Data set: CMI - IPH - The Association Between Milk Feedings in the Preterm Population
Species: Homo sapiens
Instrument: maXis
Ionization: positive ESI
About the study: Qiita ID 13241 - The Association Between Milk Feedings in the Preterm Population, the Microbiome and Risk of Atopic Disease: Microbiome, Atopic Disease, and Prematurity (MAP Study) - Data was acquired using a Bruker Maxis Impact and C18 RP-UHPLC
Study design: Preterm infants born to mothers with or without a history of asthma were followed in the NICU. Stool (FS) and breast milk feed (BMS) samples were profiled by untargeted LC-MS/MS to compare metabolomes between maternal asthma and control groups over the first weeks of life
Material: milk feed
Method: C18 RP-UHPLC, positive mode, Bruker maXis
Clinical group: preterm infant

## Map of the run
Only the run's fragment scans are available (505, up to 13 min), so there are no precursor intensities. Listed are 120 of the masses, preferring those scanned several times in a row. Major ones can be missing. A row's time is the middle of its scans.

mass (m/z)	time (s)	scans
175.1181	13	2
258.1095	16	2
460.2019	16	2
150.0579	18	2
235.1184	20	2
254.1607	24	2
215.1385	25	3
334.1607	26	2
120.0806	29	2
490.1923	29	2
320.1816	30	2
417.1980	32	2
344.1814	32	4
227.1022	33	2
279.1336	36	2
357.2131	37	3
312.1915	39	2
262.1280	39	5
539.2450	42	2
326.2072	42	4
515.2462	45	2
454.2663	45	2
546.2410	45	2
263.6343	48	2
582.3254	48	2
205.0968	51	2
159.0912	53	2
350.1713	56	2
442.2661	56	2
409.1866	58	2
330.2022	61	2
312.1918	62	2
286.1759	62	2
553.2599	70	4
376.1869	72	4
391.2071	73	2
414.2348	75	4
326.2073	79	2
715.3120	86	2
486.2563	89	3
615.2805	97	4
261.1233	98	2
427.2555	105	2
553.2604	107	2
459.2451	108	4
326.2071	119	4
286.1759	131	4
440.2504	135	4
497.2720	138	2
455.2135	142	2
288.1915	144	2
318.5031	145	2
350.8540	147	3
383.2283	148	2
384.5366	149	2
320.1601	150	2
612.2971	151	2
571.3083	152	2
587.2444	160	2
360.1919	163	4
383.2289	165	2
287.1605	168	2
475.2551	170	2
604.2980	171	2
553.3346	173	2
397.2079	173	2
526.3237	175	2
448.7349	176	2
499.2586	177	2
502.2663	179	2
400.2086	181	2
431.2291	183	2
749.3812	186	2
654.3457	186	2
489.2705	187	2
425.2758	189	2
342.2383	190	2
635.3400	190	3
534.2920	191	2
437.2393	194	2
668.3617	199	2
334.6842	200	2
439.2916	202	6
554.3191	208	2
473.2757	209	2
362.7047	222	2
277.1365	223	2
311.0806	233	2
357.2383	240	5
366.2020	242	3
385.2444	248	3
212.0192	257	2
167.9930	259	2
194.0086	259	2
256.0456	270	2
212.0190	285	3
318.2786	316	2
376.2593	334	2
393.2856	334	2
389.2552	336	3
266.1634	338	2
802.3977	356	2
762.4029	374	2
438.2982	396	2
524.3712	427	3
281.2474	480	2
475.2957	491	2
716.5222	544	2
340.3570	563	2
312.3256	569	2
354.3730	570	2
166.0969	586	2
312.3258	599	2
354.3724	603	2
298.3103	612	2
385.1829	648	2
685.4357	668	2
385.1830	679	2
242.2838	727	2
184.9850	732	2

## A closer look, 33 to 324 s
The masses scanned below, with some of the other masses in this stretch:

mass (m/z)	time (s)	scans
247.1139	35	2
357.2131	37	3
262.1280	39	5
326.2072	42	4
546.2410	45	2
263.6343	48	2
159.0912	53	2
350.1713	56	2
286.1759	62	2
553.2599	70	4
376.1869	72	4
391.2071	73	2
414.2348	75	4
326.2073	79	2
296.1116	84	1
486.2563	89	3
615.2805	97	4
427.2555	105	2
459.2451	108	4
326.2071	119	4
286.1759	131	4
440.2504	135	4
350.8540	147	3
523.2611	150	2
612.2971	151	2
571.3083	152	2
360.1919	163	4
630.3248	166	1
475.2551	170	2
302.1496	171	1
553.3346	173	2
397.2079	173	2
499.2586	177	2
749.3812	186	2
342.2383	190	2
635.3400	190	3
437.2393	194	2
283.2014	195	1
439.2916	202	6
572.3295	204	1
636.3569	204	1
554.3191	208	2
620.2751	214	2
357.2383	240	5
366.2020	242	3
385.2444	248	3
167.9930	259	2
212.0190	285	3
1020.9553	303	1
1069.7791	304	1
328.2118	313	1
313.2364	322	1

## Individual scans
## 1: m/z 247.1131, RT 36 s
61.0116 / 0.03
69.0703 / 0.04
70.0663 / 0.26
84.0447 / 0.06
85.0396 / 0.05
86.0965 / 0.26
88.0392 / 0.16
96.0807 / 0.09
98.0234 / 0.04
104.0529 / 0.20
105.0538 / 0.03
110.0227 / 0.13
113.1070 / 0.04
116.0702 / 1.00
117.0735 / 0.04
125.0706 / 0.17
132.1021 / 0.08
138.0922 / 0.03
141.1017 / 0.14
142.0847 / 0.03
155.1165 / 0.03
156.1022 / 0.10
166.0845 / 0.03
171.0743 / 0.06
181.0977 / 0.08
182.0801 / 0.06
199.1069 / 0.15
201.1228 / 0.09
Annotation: Fragments with one fitting formula: 156.1022 C8H14NO2+, 132.1021 C6H14NO2+, 86.0965 C5H12N+, 84.0447 C4H6NO+. Often a marker: 86.0965 (leucine or isoleucine immonium); isomers are possible.

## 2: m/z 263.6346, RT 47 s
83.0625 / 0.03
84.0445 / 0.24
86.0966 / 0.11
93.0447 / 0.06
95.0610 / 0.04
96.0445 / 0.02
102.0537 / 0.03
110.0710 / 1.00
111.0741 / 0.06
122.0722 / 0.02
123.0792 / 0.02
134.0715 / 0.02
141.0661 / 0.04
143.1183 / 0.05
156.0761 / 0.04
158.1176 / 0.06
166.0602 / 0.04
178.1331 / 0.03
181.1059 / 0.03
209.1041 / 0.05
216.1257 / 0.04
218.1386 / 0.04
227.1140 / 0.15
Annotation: No confident match or formula.

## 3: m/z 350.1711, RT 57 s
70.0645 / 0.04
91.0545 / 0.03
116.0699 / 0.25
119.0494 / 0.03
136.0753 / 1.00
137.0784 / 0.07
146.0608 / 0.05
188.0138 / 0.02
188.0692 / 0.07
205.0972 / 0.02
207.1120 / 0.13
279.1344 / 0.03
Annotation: Tentatively Ala-Tyr-Pro, CC(N)C(=O)NC(Cc1ccc(O)cc1)C(=O)N1CCCC1C(=O)O or a related isomer (C17H23N3O5, [M+H]+). (p = 0.52).
Fragment ions:
116.0699: C5H10NO2+
136.0753: C8H10NO+
188.0692: C11H10NO2+
207.1120: C11H15N2O2+
Chance of each structure for C17H23N3O5 [M+H]+:
Ala-Tyr-Pro, CC(N)C(=O)NC(Cc1ccc(O)cc1)C(=O)N1CCCC1C(=O)O (0.27)
Tyr-Ala-Pro, CC(NC(=O)C(N)Cc1ccc(O)cc1)C(=O)N1CCCC1C(=O)O (0.14)
something else (0.59)

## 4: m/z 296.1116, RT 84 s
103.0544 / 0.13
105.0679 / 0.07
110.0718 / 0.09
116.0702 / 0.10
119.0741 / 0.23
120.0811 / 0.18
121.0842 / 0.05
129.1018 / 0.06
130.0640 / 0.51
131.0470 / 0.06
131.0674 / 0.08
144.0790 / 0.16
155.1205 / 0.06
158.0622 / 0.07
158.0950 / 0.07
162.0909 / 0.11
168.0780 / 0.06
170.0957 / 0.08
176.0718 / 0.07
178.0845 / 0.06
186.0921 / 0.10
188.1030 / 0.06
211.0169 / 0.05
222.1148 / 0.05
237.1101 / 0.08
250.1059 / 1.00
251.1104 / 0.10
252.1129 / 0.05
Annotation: Ion C14H18NO6+, likely [M+H]+ of C14H17NO6; structure open. (p = 0.87). Class: Carboxylic acids and derivatives.
Fragment ions:
103.0544: C8H7+
116.0702: C5H10NO2+
120.0811: C8H10N+
130.0640: C9H8N+
162.0909: C10H12NO+
170.0957: C12H12N+
186.0921: C12H12NO+
250.1059: C13H16NO4+
Chance of each structure for C14H17NO6 [M+H]+:
2-[[(1R)-1-carboxy-2-phenylethyl]amino]pentanedioic acid, O=C(O)CCC(NC(Cc1ccccc1)C(=O)O)C(=O)O (0.11)
something else (0.89)

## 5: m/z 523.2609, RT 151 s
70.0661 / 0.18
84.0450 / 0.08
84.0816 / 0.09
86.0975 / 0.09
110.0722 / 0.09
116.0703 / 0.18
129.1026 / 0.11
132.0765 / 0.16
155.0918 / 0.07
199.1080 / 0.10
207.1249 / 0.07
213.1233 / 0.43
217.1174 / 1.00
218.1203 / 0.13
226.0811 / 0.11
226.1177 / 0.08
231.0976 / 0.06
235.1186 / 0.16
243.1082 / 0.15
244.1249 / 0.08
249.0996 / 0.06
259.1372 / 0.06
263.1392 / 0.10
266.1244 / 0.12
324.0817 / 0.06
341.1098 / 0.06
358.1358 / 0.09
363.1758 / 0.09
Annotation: Fragments with one fitting formula: 155.0918 C6H11N4O+, 129.1026 C6H13N2O+, 116.0703 C5H10NO2+, 84.0816 C5H10N+, 84.0450 C4H6NO+.

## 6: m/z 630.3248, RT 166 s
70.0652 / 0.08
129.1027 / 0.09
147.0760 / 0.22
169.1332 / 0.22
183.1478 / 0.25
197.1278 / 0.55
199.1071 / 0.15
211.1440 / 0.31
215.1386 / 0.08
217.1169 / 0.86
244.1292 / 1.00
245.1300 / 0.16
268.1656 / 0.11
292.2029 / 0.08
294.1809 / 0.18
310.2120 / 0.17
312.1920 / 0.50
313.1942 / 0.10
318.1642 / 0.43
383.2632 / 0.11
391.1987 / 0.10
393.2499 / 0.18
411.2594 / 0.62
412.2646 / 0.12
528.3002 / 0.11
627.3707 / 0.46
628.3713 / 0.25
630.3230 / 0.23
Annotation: Ion C30H44N7O8+, likely [M+H]+ of C30H43N7O8; structure open. (p = 0.90).
Fragment ions:
70.0652: C4H8N+
129.1027: C6H13N2O+
147.0760: C5H11N2O3+
169.1332: C9H17N2O+
197.1278: C10H17N2O2+
199.1071: C9H15N2O3+
211.1440: C11H19N2O2+
215.1386: C10H19N2O3+
217.1169: C9H17N2O4+
268.1656: C13H22N3O3+
294.1809: C15H24N3O3+
310.2120: C16H28N3O3+
318.1642: C13H24N3O6+
393.2499: C20H33N4O4+
411.2594: C20H35N4O5+
630.3230: C30H44N7O8+ (precursor)
Chance of each structure for C30H43N7O8 [M+H]+:
NCCCCC(NC(=O)C1CCC(=O)N1)C(=O)NC(Cc1ccccc1)C(=O)N1CCCC1C(=O)NC(CCC(N)=O)C(=O)O (in silico) (0.21)
something else (0.79)

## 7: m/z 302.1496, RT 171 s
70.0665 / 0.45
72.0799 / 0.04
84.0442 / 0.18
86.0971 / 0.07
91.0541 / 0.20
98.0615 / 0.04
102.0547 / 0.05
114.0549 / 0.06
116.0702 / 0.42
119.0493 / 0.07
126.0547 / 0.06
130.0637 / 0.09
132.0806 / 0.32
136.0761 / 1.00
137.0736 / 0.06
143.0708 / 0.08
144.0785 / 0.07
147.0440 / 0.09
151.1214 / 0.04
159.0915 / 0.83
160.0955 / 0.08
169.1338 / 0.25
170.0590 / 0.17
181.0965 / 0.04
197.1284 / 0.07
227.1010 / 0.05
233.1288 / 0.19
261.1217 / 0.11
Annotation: Tentatively trp-pro, NC(Cc1c[nH]c2ccccc12)C(=O)N1CCCC1C(=O)O or a related isomer (C16H19N3O3, [M+H]+). (p = 0.59). Class: Carboxylic acids and derivatives.
Fragment ions:
72.0799: C4H10N+
84.0442: C4H6NO+
86.0971: C5H12N+
91.0541: C7H7+
102.0547: C4H8NO2+
114.0549: C5H8NO2+
116.0702: C5H10NO2+
119.0493: C8H7O+
126.0547: C6H8NO2+
132.0806: C9H10N+
136.0761: C8H10NO+
143.0708: C7H11O3+
147.0440: C9H7O2+
159.0915: C10H11N2+
170.0590: C11H8NO+
181.0965: C9H13N2O2+
197.1284: C10H17N2O2+
233.1288: C13H17N2O2+
261.1217: C14H17N2O3+

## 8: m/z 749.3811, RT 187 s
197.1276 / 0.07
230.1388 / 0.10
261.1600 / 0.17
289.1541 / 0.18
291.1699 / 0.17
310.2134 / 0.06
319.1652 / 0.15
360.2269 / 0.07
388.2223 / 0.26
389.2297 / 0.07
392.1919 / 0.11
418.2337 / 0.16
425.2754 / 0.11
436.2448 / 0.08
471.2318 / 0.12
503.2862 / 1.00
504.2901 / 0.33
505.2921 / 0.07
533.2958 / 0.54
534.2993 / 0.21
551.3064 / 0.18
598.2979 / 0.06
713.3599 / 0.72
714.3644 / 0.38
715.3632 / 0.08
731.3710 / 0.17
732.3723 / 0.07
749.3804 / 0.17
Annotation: Neutral losses: H2O to 731.3710, 2 H2O to 713.3599, C12H20O10 to 425.2754. Formula candidates: C33H57N4O15+, score 0.11; C45H53N2O8+, score 0.09.

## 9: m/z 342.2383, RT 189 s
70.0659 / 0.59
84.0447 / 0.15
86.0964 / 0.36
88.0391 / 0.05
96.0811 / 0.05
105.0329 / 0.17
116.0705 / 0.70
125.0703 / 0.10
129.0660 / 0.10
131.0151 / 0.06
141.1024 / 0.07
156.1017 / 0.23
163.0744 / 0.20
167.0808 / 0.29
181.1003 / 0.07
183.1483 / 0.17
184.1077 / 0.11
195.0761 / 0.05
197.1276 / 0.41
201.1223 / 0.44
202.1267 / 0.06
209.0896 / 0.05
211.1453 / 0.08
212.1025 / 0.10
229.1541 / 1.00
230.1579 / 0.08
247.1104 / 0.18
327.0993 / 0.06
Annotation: Likely diprotin A, CCC(C)C(N)C(=O)N1CCCC1C(=O)NC(C(=O)O)C(C)CC or a close isomer (C17H31N3O4, [M+H]+). (p = 0.75).
Fragment ions:
70.0659: C4H8N+
84.0447: C4H6NO+
86.0964: C5H12N+
88.0391: C3H6NO2+
96.0811: C6H10N+
105.0329: C7H5O+
116.0705: C5H10NO2+
125.0703: C6H9N2O+
129.0660: C5H9N2O2+
141.1024: C7H13N2O+
156.1017: C8H14NO2+
163.0744: C10H11O2+
167.0808: C8H11N2O2+
181.1003: C14H13+
183.1483: C10H19N2O+
184.1077: C8H14N3O2+
197.1276: C10H17N2O2+
201.1223: C9H17N2O3+
212.1025: C9H14N3O3+
229.1541: C11H21N2O3+

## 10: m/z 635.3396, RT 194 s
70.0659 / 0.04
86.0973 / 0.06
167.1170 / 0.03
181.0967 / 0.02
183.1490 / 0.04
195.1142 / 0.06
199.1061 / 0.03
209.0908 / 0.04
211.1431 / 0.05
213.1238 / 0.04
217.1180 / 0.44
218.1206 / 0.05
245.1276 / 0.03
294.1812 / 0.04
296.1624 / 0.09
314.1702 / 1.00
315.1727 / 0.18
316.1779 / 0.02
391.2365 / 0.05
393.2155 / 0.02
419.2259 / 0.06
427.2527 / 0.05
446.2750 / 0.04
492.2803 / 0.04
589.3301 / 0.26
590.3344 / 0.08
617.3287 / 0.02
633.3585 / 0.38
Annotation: Ion C30H47N6O9+, likely [M+H]+ of C30H46N6O9; structure open. (p = 0.71).
Fragment ions:
70.0659: C4H8N+
183.1490: C10H19N2O+
209.0908: C10H13N2O3+
211.1431: C11H19N2O2+
294.1812: C15H24N3O3+
314.1702: C14H24N3O5+
391.2365: C25H31N2O2+
589.3301: C29H45N6O7+

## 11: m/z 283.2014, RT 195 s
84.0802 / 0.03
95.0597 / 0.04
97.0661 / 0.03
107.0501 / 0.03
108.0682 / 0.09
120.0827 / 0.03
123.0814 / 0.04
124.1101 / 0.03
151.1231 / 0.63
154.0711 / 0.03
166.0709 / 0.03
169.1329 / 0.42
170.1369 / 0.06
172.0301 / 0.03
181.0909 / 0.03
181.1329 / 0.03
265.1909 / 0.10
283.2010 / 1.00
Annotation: Neutral losses: H2O to 265.1909. Formula candidates: C15H27N2O3+, score 0.96. The first would be C15H26N2O3 as [M+H]+. If C15H27N2O3+: fragment formulas: 265.1909 C15H25N2O2+, 181.1329 C10H17N2O+, 169.1329 C9H17N2O+, 151.1231 C9H15N2+, 95.0597 C5H7N2+, 84.0802 C5H10N+.

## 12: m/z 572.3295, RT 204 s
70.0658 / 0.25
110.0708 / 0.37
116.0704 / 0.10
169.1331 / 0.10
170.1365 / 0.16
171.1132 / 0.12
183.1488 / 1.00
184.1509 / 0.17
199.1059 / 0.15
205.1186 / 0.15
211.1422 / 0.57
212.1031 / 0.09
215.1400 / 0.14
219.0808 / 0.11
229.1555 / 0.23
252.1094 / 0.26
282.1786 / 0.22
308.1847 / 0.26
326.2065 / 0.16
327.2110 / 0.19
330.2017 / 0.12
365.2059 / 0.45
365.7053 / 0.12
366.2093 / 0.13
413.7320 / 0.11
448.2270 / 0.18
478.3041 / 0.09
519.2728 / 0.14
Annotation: Best ion formula, uncertain: C26H46N5O9+. Another ion of the same compound would help confirm this. (p = 0.70).
Fragment ions:
70.0658: C4H8N+
110.0708: C5H8N3+
116.0704: C5H10NO2+
169.1331: C9H17N2O+
171.1132: C8H15N2O2+
183.1488: C10H19N2O+
199.1059: C7H13N5O2+•
205.1186: C8H17N2O4+
211.1422: C9H17N5O+•
212.1031: C9H14N3O3+
215.1400: C13H17N3+•
219.0808: C16H11O+
229.1555: C11H21N2O3+
252.1094: C10H14N5O3+
326.2065: C16H28N3O4+
327.2110: C13H31N2O7+
330.2017: C15H28N3O5+
365.2059: C19H29N2O5+
448.2270: C19H34N3O9+
478.3041: C24H40N5O5+

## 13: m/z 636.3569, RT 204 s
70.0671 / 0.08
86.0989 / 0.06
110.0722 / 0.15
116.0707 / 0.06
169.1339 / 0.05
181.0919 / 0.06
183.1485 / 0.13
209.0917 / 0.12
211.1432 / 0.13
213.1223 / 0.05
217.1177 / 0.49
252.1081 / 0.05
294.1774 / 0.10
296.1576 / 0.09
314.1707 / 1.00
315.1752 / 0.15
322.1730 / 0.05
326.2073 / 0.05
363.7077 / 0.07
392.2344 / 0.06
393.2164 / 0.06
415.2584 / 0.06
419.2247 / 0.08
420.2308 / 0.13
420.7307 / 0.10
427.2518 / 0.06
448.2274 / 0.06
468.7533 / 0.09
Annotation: Fragments with one fitting formula: 169.1339 C9H17N2O+, 116.0707 C5H10NO2+.

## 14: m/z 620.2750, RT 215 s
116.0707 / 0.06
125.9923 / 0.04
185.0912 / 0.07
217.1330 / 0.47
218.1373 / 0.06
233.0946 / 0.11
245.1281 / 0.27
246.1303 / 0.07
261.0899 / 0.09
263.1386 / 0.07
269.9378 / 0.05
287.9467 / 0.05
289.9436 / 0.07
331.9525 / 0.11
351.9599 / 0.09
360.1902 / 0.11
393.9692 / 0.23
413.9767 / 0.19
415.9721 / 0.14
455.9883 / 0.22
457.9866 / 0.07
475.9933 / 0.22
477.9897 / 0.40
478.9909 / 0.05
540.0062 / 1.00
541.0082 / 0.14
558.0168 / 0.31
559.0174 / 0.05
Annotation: Ion C29H42N5O8S+, likely [M+H]+ of C29H41N5O8S; structure open. Some main peaks are unassigned, so the spectrum may be mixed.

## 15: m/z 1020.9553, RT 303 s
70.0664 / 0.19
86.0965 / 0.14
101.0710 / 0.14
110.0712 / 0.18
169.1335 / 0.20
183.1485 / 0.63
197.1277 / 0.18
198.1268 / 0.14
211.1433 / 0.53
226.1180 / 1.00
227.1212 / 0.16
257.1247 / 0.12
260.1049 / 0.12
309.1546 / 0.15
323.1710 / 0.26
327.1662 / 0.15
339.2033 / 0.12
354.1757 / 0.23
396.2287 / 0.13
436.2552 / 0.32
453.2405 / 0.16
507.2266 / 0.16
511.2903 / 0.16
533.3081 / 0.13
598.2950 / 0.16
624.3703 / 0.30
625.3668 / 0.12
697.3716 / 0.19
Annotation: Fragments with one fitting formula: 169.1335 C9H17N2O+, 101.0710 C4H9N2O+, 86.0965 C5H12N+.

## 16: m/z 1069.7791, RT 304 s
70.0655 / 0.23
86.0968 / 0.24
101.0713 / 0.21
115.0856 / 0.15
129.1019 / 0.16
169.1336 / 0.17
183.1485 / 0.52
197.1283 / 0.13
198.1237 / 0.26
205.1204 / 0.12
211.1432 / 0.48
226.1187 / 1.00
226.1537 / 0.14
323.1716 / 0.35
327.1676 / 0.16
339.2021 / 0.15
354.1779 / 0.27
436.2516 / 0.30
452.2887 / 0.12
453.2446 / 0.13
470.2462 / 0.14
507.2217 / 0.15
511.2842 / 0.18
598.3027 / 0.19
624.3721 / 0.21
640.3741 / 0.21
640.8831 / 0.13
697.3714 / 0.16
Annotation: Fragments with one fitting formula: 169.1336 C9H17N2O+, 115.0856 C5H11N2O+, 101.0713 C4H9N2O+, 86.0968 C5H12N+, 70.0655 C4H8N+. Often a marker: 86.0968 (leucine or isoleucine immonium), 70.0655 (proline immonium); isomers are possible.

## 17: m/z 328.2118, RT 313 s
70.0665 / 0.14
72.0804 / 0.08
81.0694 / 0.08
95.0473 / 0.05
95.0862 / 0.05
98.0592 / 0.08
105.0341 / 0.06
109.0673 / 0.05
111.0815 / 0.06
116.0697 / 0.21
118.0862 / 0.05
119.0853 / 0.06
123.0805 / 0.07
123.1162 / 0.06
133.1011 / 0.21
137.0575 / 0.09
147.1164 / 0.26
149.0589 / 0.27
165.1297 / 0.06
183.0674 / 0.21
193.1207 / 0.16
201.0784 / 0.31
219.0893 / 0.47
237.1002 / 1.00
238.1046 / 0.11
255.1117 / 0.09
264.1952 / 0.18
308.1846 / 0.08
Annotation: Ion formula C17H30NO5+; adduct and structure open. A better scan would help confirm this. Some main peaks are unassigned, so the spectrum may be mixed.

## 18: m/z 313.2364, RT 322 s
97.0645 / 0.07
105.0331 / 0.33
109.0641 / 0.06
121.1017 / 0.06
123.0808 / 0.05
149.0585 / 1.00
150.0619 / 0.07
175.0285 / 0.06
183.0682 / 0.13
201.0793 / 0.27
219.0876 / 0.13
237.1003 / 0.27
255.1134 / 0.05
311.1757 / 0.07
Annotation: Best ion formula, uncertain: C18H33O4+. The call may need more than this one scan. (p = 0.77).
Fragment ions:
97.0645: C6H9O+
105.0331: C7H5O+
109.0641: C7H9O+
121.1017: C9H13+
123.0808: C8H11O+
149.0585: C9H9O2+

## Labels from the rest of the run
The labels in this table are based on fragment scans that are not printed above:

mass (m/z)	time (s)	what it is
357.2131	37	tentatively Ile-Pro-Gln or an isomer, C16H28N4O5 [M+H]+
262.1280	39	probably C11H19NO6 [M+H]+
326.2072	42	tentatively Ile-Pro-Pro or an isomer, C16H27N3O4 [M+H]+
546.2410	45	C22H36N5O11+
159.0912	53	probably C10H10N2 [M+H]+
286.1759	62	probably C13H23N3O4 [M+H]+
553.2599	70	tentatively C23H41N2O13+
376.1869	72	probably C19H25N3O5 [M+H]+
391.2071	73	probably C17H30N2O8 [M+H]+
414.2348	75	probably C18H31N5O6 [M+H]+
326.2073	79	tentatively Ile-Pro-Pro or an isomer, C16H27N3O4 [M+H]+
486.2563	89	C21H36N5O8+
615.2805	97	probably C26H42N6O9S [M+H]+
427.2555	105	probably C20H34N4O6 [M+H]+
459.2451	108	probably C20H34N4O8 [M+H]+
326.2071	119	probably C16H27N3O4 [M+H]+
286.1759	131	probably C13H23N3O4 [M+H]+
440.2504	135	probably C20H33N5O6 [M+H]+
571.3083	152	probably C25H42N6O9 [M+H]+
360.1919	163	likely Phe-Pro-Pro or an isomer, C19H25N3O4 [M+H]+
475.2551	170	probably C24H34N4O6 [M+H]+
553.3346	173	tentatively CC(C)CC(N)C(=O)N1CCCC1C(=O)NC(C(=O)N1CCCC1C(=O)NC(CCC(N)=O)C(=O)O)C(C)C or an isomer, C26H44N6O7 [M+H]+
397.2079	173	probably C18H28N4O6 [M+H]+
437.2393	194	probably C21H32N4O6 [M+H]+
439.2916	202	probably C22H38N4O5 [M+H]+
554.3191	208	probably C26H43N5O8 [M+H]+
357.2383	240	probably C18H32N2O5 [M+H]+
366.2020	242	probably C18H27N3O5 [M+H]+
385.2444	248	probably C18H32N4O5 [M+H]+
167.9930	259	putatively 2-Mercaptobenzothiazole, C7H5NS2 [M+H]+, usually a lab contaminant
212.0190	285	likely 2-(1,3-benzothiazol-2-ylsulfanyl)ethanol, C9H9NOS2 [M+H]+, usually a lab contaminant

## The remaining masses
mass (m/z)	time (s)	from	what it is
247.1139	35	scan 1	unknown
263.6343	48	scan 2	unknown
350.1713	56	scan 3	tentatively Ala-Tyr-Pro or an isomer, C17H23N3O5 [M+H]+
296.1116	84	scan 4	probably C14H17NO6 [M+H]+
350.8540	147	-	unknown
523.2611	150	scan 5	unknown
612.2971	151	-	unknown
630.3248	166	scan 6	probably C30H43N7O8 [M+H]+
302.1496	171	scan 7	tentatively trp-pro or an isomer, C16H19N3O3 [M+H]+
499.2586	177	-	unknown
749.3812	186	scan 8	unknown
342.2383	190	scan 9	likely diprotin A or an isomer, C17H31N3O4 [M+H]+
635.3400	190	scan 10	probably C30H46N6O9 [M+H]+
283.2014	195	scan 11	unknown
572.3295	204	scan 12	tentatively C26H46N5O9+
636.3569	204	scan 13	unknown
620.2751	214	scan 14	probably C29H41N5O8S [M+H]+ (the spectrum may be mixed)
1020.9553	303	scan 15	unknown
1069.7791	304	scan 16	unknown
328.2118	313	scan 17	probably C17H30NO5+ (the spectrum may be mixed)
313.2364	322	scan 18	tentatively C18H33O4+